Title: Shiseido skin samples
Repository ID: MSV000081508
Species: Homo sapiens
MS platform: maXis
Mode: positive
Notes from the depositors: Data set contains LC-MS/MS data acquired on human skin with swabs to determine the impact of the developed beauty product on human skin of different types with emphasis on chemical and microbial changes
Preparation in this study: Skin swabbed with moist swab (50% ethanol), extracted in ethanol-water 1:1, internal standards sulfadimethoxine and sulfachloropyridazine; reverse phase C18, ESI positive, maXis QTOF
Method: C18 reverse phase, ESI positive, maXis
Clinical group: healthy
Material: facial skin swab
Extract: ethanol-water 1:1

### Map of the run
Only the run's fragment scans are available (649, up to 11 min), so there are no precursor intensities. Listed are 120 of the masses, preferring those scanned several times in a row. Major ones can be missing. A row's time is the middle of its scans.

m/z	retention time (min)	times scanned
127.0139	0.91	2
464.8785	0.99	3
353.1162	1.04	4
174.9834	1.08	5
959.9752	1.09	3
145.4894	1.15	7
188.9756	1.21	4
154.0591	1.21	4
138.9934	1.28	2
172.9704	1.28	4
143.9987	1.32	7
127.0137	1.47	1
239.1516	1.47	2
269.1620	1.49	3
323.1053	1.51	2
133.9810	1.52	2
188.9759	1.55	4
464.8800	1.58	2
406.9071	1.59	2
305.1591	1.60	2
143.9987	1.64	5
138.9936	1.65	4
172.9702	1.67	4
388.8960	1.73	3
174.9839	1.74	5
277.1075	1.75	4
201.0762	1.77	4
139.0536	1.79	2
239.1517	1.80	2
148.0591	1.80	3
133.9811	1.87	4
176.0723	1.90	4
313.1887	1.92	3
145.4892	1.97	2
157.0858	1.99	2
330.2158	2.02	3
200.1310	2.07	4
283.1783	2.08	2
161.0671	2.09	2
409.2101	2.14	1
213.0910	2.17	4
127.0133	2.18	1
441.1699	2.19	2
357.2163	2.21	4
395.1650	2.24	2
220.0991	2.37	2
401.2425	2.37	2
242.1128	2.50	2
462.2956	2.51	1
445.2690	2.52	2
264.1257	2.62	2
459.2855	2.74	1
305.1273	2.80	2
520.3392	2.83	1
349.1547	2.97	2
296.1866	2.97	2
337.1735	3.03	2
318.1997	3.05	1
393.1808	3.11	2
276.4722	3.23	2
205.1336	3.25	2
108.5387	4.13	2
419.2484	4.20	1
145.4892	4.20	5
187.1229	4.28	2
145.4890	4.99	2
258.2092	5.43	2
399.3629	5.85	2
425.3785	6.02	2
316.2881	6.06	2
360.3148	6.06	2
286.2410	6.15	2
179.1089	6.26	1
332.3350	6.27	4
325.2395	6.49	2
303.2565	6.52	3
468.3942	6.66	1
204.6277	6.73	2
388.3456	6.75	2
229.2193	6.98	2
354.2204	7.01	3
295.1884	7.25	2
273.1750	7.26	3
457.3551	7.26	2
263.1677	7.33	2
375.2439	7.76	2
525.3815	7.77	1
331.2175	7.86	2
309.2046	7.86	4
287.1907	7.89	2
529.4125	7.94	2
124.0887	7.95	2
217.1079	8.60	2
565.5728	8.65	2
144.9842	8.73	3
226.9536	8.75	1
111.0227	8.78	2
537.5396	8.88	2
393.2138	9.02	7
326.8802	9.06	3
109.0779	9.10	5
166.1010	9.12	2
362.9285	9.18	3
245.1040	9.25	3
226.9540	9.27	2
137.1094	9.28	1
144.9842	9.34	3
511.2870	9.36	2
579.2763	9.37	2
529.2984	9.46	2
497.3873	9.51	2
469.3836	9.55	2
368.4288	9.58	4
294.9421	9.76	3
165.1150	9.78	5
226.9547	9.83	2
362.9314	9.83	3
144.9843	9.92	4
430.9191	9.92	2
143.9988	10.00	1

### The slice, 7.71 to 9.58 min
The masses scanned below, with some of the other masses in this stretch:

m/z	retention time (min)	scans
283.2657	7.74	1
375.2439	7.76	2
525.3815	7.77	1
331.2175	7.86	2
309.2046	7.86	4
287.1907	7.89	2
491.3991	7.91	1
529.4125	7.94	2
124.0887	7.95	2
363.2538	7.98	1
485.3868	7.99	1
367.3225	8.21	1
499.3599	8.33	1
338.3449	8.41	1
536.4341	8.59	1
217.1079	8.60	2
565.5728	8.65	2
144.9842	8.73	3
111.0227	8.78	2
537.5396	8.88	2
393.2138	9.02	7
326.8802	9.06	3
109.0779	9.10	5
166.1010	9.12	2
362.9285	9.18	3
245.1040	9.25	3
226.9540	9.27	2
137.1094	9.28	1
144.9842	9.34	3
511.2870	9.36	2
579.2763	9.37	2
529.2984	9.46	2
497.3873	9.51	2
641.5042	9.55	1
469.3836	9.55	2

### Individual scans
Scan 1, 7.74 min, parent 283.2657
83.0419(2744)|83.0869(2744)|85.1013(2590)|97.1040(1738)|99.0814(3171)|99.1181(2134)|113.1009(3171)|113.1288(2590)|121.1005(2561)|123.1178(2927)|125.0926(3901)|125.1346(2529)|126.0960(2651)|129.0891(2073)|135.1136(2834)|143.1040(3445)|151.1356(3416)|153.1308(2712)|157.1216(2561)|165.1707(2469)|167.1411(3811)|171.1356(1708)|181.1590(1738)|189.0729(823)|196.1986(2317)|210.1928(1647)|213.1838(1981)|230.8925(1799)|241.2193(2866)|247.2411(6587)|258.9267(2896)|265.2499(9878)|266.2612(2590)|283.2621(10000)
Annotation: Best ion formula, uncertain: C18H35O2+.

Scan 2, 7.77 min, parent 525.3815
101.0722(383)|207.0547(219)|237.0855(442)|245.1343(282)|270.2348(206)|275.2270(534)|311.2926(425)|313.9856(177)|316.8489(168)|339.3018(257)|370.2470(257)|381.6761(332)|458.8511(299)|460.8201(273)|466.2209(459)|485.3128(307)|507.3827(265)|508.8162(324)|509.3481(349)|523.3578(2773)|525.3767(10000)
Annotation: The ion is C28H54NaO7+. A better scan would help confirm this.

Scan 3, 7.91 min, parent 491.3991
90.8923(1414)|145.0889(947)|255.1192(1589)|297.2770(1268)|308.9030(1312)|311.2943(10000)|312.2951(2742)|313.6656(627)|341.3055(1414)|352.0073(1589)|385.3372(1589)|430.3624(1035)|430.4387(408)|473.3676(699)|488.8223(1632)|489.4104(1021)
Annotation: Likely formula C27H54O7 ([M+H]+, ion C27H55O7+). A better scan would help confirm this.
Fragment ions:
- 341.3055 C21H41O3+
- 311.2943 C20H39O2+
- 297.2770 C19H37O2+
Ranked candidates for C27H54O7 [M+H]+:
- 2-[2,3-bis(2-hydroxyethoxy)propoxy]ethyl octadecanoate, CCCCCCCCCCCCCCCCCC(=O)OCCOCC(COCCO)OCCO 0.29
- CCCCCCCCCCCCCCCCCC(=O)OCCOCC(O)COCCOCCO (in silico) 0.07
- none of these 0.64

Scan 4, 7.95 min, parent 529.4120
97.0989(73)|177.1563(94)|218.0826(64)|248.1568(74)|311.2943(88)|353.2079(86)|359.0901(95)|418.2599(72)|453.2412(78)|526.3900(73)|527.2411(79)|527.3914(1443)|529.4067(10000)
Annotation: Best ion formula, uncertain: C28H58NaO7+. Another ion of the same compound would help confirm this.

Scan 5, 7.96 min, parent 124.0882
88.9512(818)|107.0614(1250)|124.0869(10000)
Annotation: Likely formula C6H9N3 ([M+H]+, ion C6H10N3+). A better scan would help confirm this.
Fragment ions:
- 124.0869 precursor
- 107.0614 C6H7N2+ (loss of NH3)
Ranked candidates for C6H9N3 [M+H]+:
- 2-amino-4,6-dimethylpyrimidine, Cc1cc(C)nc(N)n1 0.33
- 2,5-dimethylpyrimidin-4-amine, Cc1ncc(C)c(N)n1 0.03
- none of these 0.64

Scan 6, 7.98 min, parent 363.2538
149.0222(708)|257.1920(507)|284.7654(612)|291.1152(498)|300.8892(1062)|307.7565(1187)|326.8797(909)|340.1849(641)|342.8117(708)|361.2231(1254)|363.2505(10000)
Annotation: Best ion formula, uncertain: C22H35O4+. A better scan would help confirm this.

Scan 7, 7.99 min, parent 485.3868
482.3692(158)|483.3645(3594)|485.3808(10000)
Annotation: Best ion formula, uncertain: C26H54NaO6+. Another ion of the same compound would help confirm this.

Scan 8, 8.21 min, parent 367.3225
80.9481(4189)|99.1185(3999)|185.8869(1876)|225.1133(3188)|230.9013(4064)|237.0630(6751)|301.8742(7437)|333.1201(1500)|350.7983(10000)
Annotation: Best ion formula, uncertain: C21H44NaO3+. Another ion of the same compound would help confirm this.

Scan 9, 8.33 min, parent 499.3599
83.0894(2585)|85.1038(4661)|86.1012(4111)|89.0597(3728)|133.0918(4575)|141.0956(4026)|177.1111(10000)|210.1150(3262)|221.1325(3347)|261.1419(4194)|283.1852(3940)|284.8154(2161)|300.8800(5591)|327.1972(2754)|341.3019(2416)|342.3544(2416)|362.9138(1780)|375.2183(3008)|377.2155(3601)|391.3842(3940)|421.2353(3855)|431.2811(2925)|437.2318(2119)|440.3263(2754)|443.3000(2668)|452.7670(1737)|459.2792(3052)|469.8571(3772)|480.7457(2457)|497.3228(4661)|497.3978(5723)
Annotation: Precursor loses C4H8 to 443.3000. No formula scored well. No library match.

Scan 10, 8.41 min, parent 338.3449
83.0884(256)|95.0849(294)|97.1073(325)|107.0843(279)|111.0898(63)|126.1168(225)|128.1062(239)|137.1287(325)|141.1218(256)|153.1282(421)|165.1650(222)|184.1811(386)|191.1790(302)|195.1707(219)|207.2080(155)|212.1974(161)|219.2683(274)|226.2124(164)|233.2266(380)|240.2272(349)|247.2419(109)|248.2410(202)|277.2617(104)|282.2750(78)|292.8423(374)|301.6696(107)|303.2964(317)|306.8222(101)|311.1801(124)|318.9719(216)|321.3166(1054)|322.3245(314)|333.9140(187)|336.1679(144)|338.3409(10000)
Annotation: The ion is C22H44NO+. A better scan would help confirm this.

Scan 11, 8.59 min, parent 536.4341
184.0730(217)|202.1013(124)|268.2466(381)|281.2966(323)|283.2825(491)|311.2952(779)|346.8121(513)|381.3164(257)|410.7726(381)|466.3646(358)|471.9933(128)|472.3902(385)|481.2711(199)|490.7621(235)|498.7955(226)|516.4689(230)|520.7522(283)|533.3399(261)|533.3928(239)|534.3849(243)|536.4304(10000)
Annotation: The ion is C30H59NNaO5+. Another ion of the same compound would help confirm this.

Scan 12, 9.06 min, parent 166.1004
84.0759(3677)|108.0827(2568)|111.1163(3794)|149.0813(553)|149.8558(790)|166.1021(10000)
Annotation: No formula scored well. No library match.

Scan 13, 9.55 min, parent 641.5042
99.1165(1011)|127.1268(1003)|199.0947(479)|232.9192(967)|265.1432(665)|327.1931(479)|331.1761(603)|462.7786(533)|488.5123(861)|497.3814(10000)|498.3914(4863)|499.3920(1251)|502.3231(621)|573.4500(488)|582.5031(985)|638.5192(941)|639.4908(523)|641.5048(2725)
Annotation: Best ion formula, uncertain: C37H69O8+. A better scan would help confirm this.
Fragment ions:
- 641.5048 precursor
- 573.4500 C36H61O5+
- 497.3814 C29H53O6+
- 331.1761 C16H27O7+
- 327.1931 C21H27O3+
- 265.1432 C15H21O4+
- 199.0947 C10H15O4+
- 99.1165 C7H15+

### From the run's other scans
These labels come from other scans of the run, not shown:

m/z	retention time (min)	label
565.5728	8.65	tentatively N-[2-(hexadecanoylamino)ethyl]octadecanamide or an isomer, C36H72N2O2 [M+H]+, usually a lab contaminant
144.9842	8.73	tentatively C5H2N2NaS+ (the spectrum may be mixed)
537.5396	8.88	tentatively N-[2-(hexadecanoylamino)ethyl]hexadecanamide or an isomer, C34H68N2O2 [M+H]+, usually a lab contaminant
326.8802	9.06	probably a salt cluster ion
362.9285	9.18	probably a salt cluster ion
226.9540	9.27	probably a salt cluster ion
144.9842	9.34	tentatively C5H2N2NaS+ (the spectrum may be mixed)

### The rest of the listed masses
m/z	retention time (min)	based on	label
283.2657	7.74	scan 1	tentatively C18H35O2+
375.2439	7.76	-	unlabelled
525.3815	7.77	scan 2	probably C28H54NaO7+
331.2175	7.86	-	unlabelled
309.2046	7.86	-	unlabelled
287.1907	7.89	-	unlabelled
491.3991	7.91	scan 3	probably C27H54O7 [M+H]+
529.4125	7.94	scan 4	tentatively C28H58NaO7+
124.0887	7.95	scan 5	probably C6H9N3 [M+H]+
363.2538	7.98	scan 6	tentatively C22H35O4+
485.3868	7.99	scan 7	tentatively C26H54NaO6+
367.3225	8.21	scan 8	tentatively C21H44NaO3+
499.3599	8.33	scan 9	unlabelled
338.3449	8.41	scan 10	probably C22H44NO+
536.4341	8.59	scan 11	probably C30H59NNaO5+
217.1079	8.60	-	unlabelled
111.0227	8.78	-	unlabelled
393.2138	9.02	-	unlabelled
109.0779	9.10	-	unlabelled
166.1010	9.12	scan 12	unlabelled
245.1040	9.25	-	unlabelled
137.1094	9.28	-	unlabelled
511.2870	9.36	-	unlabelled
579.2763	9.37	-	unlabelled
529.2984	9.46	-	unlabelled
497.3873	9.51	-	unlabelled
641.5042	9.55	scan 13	tentatively C37H69O8+
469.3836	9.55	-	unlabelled